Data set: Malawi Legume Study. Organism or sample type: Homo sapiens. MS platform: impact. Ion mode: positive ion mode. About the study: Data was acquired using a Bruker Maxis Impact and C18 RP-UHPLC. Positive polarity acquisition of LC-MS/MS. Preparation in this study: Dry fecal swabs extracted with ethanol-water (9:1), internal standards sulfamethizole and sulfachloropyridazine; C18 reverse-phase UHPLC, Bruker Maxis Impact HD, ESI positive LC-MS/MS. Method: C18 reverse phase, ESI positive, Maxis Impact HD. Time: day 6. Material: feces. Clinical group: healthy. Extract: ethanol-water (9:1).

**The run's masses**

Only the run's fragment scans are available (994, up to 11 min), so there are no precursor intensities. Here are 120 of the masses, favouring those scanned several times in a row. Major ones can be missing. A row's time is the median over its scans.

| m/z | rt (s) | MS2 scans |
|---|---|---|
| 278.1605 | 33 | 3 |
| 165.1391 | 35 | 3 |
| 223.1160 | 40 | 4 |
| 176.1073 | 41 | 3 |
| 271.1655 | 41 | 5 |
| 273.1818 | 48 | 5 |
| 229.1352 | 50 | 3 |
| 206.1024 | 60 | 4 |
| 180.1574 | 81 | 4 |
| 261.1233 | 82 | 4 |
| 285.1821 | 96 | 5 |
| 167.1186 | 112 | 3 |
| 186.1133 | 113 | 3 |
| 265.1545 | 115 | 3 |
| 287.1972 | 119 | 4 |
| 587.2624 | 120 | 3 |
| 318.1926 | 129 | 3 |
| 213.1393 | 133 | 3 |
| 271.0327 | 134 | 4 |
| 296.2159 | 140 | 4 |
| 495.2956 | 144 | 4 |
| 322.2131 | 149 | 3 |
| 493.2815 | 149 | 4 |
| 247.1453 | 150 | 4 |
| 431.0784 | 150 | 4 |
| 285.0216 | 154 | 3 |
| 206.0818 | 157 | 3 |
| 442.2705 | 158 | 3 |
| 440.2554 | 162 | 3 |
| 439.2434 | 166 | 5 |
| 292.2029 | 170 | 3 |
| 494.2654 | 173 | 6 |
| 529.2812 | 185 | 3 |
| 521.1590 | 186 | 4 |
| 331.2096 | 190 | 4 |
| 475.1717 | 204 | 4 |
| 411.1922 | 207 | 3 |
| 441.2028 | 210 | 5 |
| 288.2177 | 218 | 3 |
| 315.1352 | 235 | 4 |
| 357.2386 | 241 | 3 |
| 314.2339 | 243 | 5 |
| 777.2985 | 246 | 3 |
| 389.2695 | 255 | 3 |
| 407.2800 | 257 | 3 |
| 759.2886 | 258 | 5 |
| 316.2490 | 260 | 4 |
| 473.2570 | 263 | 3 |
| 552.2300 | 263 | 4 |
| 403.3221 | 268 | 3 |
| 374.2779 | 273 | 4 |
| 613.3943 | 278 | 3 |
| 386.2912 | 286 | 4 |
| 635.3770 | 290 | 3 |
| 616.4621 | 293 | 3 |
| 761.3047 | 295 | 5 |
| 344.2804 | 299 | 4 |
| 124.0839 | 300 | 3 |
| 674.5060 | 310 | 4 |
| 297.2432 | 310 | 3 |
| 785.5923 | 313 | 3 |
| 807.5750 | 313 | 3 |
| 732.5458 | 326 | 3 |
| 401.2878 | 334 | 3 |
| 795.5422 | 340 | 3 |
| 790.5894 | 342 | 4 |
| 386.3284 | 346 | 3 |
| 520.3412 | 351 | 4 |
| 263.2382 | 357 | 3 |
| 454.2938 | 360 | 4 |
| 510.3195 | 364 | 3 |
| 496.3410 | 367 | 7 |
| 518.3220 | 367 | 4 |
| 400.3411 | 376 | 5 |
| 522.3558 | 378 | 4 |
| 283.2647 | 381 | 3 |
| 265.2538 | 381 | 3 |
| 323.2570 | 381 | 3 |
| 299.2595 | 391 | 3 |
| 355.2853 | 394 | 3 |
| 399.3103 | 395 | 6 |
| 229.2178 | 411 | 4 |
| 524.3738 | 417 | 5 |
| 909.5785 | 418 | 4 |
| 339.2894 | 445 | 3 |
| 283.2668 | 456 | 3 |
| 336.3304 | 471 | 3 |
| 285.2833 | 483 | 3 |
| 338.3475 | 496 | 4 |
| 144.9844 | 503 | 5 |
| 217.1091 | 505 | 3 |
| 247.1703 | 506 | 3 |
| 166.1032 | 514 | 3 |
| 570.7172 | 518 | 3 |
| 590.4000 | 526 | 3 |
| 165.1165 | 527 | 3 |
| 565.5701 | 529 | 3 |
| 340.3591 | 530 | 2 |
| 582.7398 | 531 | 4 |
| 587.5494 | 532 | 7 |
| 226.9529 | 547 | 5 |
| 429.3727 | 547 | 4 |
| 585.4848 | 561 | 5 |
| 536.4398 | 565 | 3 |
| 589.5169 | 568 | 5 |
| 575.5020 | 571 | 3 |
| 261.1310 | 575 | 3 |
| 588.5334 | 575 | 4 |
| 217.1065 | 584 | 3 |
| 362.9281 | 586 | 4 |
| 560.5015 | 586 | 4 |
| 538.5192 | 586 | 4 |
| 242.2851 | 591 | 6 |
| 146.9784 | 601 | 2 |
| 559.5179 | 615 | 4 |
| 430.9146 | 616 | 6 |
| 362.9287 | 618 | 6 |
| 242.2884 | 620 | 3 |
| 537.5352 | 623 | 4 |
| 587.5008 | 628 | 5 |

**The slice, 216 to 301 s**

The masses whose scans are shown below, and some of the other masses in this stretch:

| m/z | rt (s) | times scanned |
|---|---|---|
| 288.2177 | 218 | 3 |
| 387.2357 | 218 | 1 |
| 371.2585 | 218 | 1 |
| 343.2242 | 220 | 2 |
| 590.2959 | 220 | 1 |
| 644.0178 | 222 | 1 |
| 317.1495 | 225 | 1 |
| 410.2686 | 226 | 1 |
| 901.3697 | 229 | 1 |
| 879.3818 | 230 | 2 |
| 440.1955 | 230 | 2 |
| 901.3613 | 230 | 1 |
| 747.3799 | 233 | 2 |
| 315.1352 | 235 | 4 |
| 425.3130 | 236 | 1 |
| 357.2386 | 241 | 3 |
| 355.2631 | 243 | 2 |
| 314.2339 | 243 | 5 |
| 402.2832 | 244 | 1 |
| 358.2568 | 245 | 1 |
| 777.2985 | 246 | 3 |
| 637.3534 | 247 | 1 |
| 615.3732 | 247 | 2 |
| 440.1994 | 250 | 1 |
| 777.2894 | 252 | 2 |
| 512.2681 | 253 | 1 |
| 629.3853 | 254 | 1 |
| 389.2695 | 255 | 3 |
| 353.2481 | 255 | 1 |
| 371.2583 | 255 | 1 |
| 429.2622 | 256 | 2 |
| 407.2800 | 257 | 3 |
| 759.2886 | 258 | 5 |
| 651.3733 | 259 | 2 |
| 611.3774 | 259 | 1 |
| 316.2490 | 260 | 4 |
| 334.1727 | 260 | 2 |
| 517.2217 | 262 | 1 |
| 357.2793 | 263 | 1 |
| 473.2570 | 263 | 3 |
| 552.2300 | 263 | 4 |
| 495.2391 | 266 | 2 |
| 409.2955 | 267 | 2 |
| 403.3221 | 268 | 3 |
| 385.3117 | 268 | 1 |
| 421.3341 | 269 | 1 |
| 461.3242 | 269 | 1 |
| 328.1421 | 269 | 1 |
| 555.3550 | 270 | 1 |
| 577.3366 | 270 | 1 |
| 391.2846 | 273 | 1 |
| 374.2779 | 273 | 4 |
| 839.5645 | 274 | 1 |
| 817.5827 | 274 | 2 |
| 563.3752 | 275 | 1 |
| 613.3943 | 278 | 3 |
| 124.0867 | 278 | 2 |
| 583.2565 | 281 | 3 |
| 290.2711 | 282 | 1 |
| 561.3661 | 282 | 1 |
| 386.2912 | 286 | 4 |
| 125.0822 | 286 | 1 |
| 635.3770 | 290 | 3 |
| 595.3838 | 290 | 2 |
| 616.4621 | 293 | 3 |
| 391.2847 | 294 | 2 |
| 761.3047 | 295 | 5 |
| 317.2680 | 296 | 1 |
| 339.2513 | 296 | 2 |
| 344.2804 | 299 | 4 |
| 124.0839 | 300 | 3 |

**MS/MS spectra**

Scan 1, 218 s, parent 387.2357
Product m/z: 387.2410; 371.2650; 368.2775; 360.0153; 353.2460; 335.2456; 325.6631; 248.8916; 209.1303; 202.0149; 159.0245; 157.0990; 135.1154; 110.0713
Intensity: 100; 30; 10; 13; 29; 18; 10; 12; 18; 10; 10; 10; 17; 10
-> Mass differences fit H2S to 353.2460.

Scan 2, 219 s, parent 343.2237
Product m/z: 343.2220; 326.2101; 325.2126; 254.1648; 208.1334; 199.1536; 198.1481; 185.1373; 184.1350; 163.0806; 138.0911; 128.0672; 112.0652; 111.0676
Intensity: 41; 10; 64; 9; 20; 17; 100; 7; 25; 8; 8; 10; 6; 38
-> Tentative composition C17H31N2O5+. A better scan would help confirm this. Estimated probability 0.79.
Annotated peaks: 343.2220 precursor | 325.2126 C17H29N2O4+ (H2O lost) | 208.1334 C12H18NO2+ | 198.1481 C11H20NO2+ | 138.0911 C8H12NO+

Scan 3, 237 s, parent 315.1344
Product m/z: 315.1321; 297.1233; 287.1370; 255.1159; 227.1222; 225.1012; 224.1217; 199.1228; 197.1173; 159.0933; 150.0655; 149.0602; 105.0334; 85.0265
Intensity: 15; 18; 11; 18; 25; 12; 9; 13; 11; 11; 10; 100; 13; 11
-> Ion C17H19N2O4+, likely [M+H]+ of C17H18N2O4; structure open. Estimated probability 0.83.
Annotated peaks: 315.1321 precursor | 297.1233 C17H17N2O3+ (H2O lost) | 287.1370 C16H19N2O3+ (CO lost) | 225.1012 C14H13N2O+ (C3H6O3 lost) | 199.1228 C13H15N2+ | 149.0602 C9H9O2+ | 105.0334 C7H5O+

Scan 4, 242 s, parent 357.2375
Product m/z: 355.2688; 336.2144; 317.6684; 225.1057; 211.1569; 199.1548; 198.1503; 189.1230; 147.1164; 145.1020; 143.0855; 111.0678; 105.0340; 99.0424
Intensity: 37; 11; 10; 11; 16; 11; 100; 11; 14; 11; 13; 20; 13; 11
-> Tentative composition C18H33N2O5+. A better scan would help confirm this. Estimated probability 0.66.
Annotated peaks: 198.1503 C11H20NO2+ | 189.1230 C8H17N2O3+ | 147.1164 C11H15+ | 145.1020 C11H13+ | 143.0855 C11H11+ | 105.0340 C7H5O+

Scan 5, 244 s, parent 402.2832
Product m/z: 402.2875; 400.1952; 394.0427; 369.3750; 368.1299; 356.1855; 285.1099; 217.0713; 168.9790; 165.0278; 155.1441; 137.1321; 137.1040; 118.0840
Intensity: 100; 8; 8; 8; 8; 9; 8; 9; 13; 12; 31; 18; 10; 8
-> By mass alone: 155.1441 C10H19O+.

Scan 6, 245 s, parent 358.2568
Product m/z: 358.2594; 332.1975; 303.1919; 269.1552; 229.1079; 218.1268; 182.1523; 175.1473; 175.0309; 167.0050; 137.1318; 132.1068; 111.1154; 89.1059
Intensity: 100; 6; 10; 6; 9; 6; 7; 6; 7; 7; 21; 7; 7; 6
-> Tentative composition C19H36NO5+. A better scan would help confirm this.

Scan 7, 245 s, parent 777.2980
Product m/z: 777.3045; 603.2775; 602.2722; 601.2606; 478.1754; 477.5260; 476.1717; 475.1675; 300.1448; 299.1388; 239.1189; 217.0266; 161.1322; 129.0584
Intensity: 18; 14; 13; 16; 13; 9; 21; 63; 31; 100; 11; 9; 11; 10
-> Ion C39H45N4O13+, likely [M+H]+ of C39H44N4O13; structure open. Estimated probability 0.72. Class: Tetrapyrroles and derivatives. A better scan would help confirm this.
Annotated peaks: 777.3045 precursor | 478.1754 C29H24N3O4+ | 299.1388 C17H19N2O3+ | 239.1189 C15H15N2O+ | 161.1322 C12H17+

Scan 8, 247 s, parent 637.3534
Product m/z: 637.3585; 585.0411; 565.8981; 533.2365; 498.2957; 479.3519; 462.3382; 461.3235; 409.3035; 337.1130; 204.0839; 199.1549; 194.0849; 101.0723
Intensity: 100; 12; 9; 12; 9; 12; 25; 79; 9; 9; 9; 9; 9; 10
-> Tentative composition C32H54NaO11+. A better scan would help confirm this.

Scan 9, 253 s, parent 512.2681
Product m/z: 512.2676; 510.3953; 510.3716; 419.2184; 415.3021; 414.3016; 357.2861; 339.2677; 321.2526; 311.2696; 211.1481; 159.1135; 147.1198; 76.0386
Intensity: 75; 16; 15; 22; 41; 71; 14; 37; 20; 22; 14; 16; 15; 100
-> Tentative composition C26H42NO7S+. Estimated probability 0.57.
Possible structures (probability): CC(CCC(=O)NCC(=O)O)C1CCC2C3CC=C4CC(OS(=O)(=O)O)CCC4(C)C3CCC12C as [M+H]+ (0.19) | CC(CCC(=O)NCC(=O)O)C1CCC2C3C(O)CC4CC(OS(=O)(=O)O)CCC4(C)C3CCC12C as [M+H-H2O]+ (0.10) | something else (0.71)
Annotated peaks: 512.2676 precursor | 414.3016 C26H40NO3+ (H2O4S lost) | 339.2677 C24H35O+ | 211.1481 C16H19+ | 147.1198 C8H19S+ | 76.0386 C2H6NO2+

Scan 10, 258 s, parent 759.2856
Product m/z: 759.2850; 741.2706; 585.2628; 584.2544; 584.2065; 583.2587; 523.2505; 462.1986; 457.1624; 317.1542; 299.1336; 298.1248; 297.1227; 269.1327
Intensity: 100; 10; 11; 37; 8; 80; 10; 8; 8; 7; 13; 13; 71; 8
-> Ion C39H43N4O12+, likely [M+H]+ of C39H42N4O12; structure open. Estimated probability 0.77. Class: Tetrapyrroles and derivatives. A better scan would help confirm this.
Annotated peaks: 759.2850 precursor | 584.2544 C37H34N3O4+ | 462.1986 C20H32NO11+ | 297.1227 C17H17N2O3+

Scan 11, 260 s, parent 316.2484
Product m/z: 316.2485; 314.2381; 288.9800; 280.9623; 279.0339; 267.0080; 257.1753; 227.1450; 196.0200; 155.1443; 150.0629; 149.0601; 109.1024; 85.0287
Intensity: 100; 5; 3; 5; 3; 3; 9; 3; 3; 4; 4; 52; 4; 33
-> Tentative composition C17H34NO4+. Estimated probability 0.85. Class: Fatty Acyls.
Annotated peaks: 316.2485 precursor | 257.1753 C14H25O4+ (C3H9N lost) | 155.1443 C10H19O+ | 149.0601 C9H9O2+ | 109.1024 C8H13+ | 85.0287 C4H5O2+

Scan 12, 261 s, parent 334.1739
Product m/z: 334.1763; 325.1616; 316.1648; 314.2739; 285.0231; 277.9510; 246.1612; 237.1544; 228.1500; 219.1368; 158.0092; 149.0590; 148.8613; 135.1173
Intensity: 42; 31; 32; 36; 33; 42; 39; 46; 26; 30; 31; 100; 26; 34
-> Mass differences fit H2O to 316.1648. By mass alone: 135.1173 C10H15+.

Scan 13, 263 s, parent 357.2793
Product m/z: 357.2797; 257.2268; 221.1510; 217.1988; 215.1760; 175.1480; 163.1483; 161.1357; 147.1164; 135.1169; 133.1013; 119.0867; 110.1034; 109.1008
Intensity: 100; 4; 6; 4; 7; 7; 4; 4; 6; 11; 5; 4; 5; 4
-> The ion is C24H37O2+.

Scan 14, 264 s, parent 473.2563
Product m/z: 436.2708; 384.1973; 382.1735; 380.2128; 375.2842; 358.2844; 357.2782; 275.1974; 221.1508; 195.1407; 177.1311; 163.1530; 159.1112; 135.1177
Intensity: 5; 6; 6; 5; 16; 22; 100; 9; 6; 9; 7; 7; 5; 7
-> Ion C24H41O7S+, likely [M+H]+ of C24H40O7S; structure open. Much of the strong signal is not assigned to this ion.

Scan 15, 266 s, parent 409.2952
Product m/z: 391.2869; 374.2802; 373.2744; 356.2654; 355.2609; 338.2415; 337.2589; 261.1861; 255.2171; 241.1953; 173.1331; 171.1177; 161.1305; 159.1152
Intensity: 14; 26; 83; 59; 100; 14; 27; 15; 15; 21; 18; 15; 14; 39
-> The ion is C24H41O5+.

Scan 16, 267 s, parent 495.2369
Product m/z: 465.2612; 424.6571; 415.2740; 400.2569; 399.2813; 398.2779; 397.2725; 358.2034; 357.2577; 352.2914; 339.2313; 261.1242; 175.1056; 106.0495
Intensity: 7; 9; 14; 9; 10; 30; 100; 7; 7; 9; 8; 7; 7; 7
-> Appears at about the same time as scan 14, and the two masses fit one molecule, C24H40O7S, as [M+H]+ there and [M+Na]+ here. That would make the ion C24H40NaO7S+.
Possible structures for C24H40O7S [M+Na]+ (probability): CC(CCC(=O)O)C1CCC2C3CCC4CC(OS(=O)(=O)O)CCC4(C)C3CC(O)C12C (0.20) | Chenodeoxycholic acid sulfate, CC(CCC(=O)O)C1CCC2C3C(OS(=O)(=O)O)CC4CC(O)CCC4(C)C3CCC12C (0.04) | something else (0.76)
Annotated peaks: 397.2725 C24H38NaO3+ (H2O4S lost)

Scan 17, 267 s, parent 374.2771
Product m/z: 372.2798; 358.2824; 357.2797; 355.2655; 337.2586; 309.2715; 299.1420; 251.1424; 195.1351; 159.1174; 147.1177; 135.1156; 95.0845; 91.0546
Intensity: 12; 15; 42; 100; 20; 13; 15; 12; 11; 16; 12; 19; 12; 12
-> By mass alone: 159.1174 C12H15+, 147.1177 C11H15+, 91.0546 C7H7+.

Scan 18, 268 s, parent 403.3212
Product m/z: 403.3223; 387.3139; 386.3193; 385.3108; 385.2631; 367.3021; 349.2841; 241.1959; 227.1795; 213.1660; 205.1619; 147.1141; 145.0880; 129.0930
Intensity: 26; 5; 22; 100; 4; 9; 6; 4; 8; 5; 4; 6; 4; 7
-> [M+H-2H2O]+ of C26H46O5; a weak lead is CC(CCC(O)CCO)C1CCC2C3C(O)CC4CC(O)CCC4(C)C3CC(O)C12C or something close to it. Estimated probability 0.62.
Annotated peaks: 403.3223 precursor | 385.3108 C26H41O2+ (H2O lost) | 367.3021 C26H39O+ (2 H2O lost) | 241.1959 C18H25+ | 227.1795 C17H23+

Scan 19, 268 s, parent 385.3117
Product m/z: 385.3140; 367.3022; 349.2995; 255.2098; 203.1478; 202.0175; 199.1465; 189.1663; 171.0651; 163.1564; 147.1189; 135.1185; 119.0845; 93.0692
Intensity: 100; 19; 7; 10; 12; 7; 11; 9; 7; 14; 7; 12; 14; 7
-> Mass differences fit H2O to 367.3022. By mass alone: 163.1564 C6H19N4O+.

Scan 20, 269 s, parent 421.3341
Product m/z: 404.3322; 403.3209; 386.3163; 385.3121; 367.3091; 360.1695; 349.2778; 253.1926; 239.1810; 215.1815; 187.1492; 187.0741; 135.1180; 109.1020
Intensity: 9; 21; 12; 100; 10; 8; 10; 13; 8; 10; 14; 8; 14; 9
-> Appears at about the same time as scan 18, and the two masses fit one molecule, C26H46O5, as [M+H-2H2O]+ there and [M+H-H2O]+ here. So this ion is probably C26H45O4+.
Annotated peaks: 403.3209 C26H43O3+ (H2O lost) | 385.3121 C26H41O2+ (2 H2O lost) | 187.1492 C14H19+ | 187.0741 C12H11O2+ | 135.1180 C10H15+ | 109.1020 C8H13+

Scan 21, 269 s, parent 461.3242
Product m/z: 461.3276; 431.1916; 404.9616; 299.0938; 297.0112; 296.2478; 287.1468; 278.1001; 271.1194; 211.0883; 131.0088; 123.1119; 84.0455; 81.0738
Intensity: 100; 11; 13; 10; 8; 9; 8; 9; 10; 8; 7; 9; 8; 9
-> Tentative composition C28H45O5+. A better scan would help confirm this.

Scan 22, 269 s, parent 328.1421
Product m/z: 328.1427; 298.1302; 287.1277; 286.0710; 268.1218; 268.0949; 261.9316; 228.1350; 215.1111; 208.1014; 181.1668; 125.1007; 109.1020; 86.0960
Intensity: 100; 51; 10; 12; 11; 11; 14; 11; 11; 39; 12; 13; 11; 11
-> Mass differences fit CH2O to 298.1302, C2H4O2 to 268.1218. By mass alone: 109.1020 C8H13+, 86.0960 C5H12N+. Commonly read as 86.0960 (leucine or isoleucine immonium), though other structures fit.

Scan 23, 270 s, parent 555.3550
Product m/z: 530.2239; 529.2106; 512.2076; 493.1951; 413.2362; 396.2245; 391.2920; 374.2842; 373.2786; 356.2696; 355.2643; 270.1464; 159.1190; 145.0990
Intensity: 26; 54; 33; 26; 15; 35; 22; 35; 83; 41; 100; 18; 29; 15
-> Tentative composition C30H51O9+. Much of the strong signal is not assigned to this ion.

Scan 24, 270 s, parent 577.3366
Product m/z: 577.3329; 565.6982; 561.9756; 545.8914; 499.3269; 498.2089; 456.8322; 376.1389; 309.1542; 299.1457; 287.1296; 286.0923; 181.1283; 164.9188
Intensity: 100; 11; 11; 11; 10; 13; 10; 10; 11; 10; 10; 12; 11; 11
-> Tentative composition C30H50NaO9+. Another ion of the same compound would help confirm this.

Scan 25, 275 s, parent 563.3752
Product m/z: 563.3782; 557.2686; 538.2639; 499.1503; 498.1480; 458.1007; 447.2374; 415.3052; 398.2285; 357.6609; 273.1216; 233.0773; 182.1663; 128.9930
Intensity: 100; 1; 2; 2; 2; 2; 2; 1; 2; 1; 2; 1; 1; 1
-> The ion is C27H56NaO10+. Another ion of the same compound would help confirm this.

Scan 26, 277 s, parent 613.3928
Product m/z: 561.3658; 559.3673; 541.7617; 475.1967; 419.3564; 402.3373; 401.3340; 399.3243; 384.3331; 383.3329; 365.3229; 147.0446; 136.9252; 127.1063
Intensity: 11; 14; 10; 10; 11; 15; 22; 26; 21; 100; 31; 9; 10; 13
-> Tentative composition C33H57O10+. Estimated probability 0.65. Class: Steroids and steroid derivatives.
Annotated peaks: 561.3658 C29H53O10+ (C4H4 lost) | 559.3673 C33H51O7+ (3 H2O lost) | 399.3243 C27H43O2+ | 383.3329 C27H43O+ | 147.0446 C9H7O2+

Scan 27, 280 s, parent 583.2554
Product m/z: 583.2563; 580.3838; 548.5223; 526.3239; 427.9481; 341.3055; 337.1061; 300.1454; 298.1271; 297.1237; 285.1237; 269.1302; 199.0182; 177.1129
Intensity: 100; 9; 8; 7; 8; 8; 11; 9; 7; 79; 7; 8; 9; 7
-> Ion C33H35N4O6+, likely [M+H]+ of C33H34N4O6; structure open. Estimated probability 0.77.
Possible structures for C33H34N4O6 [M+H]+ (probability): COc1cn2c(c(Cc3c4n(cc(OC)c3=O)-c3c(ccnc3CC(C)C)C4O)c1=O)C(=O)c1ccnc(CC(C)C)c1-2 (in silico) (0.04) | C=CC1=C(C)C(=O)NC1=Cc1[nH]c(Cc2[nH]c3c(c2CCC(=O)O)C(C)C2=C(C=C)C(=O)NC2=C3)c(CCC(=O)O)c1C (0.04) | COc1cc2c(cc1OCCCOc1cc3c(cc1OC)C(=O)N1C=C(C4CC4)CC1C=N3)N=CC1CC(C)=CN1C2=O (0.03) | something else (0.89)
Annotated peaks: 583.2563 precursor | 300.1454 C14H22NO6+ | 297.1237 C17H17N2O3+ | 285.1237 C16H17N2O3+ | 269.1302 C16H17N2O2+

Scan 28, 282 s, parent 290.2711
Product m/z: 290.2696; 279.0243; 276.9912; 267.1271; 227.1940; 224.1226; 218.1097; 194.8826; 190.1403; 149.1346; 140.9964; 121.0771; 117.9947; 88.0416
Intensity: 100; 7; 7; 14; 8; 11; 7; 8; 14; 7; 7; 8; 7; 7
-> Tentative composition C16H36NO3+. A better scan would help confirm this.

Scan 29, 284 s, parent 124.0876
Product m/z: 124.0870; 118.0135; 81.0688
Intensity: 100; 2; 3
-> Ion C6H10N3+, likely [M+H]+ of C6H9N3; structure open.

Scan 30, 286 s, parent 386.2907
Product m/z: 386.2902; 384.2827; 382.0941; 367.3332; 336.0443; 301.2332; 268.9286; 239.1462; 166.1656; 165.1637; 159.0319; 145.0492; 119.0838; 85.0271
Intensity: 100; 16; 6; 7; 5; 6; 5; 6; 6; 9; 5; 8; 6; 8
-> Tentative composition C21H40NO5+. A better scan would help confirm this.

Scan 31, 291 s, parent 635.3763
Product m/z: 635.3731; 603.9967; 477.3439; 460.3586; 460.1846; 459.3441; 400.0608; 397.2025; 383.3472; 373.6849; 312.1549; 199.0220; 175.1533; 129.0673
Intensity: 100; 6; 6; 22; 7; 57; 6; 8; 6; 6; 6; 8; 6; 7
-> Tentative composition C33H56NaO10+. Estimated probability 0.80. Class: Steroids and steroid derivatives.
Annotated peaks: 635.3731 precursor | 477.3439 C25H49O8+ | 459.3441 C27H48NaO4+ | 199.0220 C6H8NaO6+

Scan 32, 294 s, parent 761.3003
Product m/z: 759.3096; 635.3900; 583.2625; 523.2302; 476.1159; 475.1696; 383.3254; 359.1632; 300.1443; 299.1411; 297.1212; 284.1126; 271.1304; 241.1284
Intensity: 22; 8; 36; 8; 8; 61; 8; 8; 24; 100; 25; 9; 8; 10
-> Tentative composition C39H45N4O12+. Estimated probability 0.58. Class: Tetrapyrroles and derivatives.
Possible structures for C39H44N4O12 [M+H]+ (probability): Bilirubin glucuronide, C=CC1=C(C)C(=Cc2[nH]c(Cc3[nH]c(C=C4NC(=O)C(C)=C4C=C)c(C)c3CCC(=O)O)c(CCC(=O)OC3OC(C(=O)O)C(O)C(O)C3O)c2C)NC1=O (0.22) | mono(glucosyluronic acid)bilirubin, C=CC1=C(C)C(=Cc2[nH]c(Cc3[nH]c(C=C4NC(=O)C(C)=C4C=C)c(C)c3CCC(=O)OC3OC(C(=O)O)C(O)C(O)C3O)c(CCC(=O)O)c2C)NC1=O (0.11) | C=CC1=C(C)C(=Cc2[nH]c(Cc3[nH]c(C=C4NC(=O)C(C)=C4C=C)c(C)c3CCC(=O)O)c(CCC(=O)OC3C(O)OC(C(=O)O)C(O)C3O)c2C)NC1=O (0.05) | C=CC1=C(C)C(=CC2=NC(Cc3[nH]c(C=C4NC(=O)C(C)=C4C=C)c(C)c3CCC(=O)OC3OC(C(=O)O)C(O)C(O)C3O)C(CCC(=O)O)=C2C)NC1=O (0.05) | something else (0.57)
Annotated peaks: 476.1159 C22H22NO11+ | 284.1126 C13H18NO6+ | 271.1304 C12H19N2O5+

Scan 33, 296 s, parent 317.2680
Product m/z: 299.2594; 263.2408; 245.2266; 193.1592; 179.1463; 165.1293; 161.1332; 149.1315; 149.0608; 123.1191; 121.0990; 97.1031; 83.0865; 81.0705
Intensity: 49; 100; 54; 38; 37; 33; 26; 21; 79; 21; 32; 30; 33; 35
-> Ion C18H37O4+, likely [M+H]+ of C18H36O4; structure open.

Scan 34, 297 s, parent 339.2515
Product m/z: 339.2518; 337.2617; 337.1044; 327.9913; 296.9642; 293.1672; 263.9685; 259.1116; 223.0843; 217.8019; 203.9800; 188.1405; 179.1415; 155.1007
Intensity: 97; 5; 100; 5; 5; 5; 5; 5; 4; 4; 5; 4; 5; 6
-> Comes out with scan 33, and together they fit one molecule, C18H36O4, as [M+H]+ there and [M+Na]+ here. The ion is then C18H36NaO4+.

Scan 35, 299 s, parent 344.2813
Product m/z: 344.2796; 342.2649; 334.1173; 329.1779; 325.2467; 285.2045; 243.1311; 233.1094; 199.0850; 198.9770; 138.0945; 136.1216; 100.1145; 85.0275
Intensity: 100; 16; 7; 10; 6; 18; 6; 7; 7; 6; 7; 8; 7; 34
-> Tentative composition C19H38NO4+.

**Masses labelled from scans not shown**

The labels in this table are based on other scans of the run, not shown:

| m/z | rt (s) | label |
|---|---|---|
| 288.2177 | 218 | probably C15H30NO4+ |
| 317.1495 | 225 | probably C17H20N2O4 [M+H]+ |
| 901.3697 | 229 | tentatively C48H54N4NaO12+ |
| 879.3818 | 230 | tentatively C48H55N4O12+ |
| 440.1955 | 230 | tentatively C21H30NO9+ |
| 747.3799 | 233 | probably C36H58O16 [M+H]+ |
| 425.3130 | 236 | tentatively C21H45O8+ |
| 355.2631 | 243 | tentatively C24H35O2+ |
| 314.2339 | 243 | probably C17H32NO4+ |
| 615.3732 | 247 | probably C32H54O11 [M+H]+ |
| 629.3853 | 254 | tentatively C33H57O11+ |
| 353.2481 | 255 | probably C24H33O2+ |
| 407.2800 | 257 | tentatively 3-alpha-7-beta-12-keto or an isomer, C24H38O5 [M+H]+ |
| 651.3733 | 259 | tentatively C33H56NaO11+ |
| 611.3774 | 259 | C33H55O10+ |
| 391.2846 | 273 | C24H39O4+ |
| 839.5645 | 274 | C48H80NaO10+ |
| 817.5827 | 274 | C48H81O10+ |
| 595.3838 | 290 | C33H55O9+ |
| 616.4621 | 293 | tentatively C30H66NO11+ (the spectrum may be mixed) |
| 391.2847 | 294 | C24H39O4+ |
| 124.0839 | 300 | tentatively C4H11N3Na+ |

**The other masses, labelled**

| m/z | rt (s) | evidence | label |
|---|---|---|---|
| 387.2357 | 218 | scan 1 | unknown |
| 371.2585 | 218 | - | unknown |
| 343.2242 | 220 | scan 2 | tentatively C17H31N2O5+ |
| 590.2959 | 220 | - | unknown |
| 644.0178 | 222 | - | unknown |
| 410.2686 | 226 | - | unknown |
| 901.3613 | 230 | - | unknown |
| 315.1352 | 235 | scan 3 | probably C17H18N2O4 [M+H]+ |
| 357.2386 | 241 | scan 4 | tentatively C18H33N2O5+ |
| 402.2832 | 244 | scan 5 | unknown |
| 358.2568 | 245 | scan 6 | tentatively C19H36NO5+ |
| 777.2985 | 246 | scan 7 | probably C39H44N4O13 [M+H]+ |
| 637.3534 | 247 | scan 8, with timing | probably [M+Na]+ of the molecule that gives 615.3732 (C32H54O11) |
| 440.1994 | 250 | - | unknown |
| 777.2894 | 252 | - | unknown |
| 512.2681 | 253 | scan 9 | tentatively C26H42NO7S+ |
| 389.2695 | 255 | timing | probably [M+H-H2O]+ of the molecule that gives 407.2800 (tentatively 3-alpha-7-beta-12-keto or an isomer) |
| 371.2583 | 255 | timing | probably [M+H-2H2O]+ of the molecule that gives 407.2800 (tentatively 3-alpha-7-beta-12-keto or an isomer) |
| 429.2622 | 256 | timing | probably [M+Na]+ of the molecule that gives 407.2800 (tentatively 3-alpha-7-beta-12-keto or an isomer) |
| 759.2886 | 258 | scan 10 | probably C39H42N4O12 [M+H]+ |
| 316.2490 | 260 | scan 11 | tentatively C17H34NO4+ |
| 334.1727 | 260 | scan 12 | unknown |
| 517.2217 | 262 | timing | probably [M+2Na-H]+ of the molecule that gives 473.2570 (C24H40O7S) |
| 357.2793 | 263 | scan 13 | probably C24H37O2+ |
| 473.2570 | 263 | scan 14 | probably C24H40O7S [M+H]+ (the spectrum may be mixed) |
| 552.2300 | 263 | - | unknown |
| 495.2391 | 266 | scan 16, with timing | probably [M+Na]+ of the molecule that gives 473.2570 (C24H40O7S) |
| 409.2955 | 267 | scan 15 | probably C24H41O5+ |
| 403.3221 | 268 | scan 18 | tentatively CC(CCC(O)CCO)C1CCC2C3C(O)CC4CC(O)CCC4(C)C3CC(O)C12C or an isomer, C26H46O5 [M+H-2H2O]+ |
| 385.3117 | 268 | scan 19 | unknown |
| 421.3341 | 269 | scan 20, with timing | probably [M+H-H2O]+ of the molecule that gives 403.3221 (C26H46O5) |
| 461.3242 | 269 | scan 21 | tentatively C28H45O5+ |
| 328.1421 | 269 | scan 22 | unknown |
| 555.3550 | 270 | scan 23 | tentatively C30H51O9+ (the spectrum may be mixed) |
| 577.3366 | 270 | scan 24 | tentatively C30H50NaO9+ |
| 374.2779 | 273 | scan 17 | unknown |
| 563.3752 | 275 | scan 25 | probably C27H56NaO10+ |
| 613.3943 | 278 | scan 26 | tentatively C33H57O10+ |
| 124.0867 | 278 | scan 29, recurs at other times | probably C6H9N3 [M+H]+ (perhaps background, or a peak's tail) |
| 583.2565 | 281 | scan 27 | probably C33H34N4O6 [M+H]+ |
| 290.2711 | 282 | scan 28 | tentatively C16H36NO3+ |
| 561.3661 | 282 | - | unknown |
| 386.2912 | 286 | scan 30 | tentatively C21H40NO5+ |
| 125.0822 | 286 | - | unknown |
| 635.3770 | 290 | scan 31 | tentatively C33H56NaO10+ |
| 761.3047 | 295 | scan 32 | tentatively C39H45N4O12+ |
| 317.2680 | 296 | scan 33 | probably C18H36O4 [M+H]+ |
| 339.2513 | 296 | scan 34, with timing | probably [M+Na]+ of the molecule that gives 317.2680 (C18H36O4) |
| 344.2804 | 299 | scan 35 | tentatively C19H38NO4+ |

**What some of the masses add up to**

- At 247 s, 2 masses probably come from one molecule, C32H54O11: 615.3732 [M+H]+ and 637.3534 [M+Na]+.
- At 257 s, 4 masses probably come from one molecule, tentatively 3-alpha-7-beta-12-keto or an isomer (C24H38O5): 407.2800 [M+H]+, 429.2622 [M+Na]+, 389.2695 [M+H-H2O]+ and 371.2583 [M+H-2H2O]+.
- At 263 s, 3 masses probably come from one molecule, C24H40O7S: 473.2570 [M+H]+, 495.2391 [M+Na]+ and 517.2217 [M+2Na-H]+.
- At 268 s, 2 masses probably come from one molecule, tentatively CC(CCC(O)CCO)C1CCC2C3C(O)CC4CC(O)CCC4(C)C3CC(O)C12C or an isomer (C26H46O5): 403.3221 [M+H-2H2O]+ and 421.3341 [M+H-H2O]+.
- At 296 s, 2 masses probably come from one molecule, C18H36O4: 317.2680 [M+H]+ and 339.2513 [M+Na]+.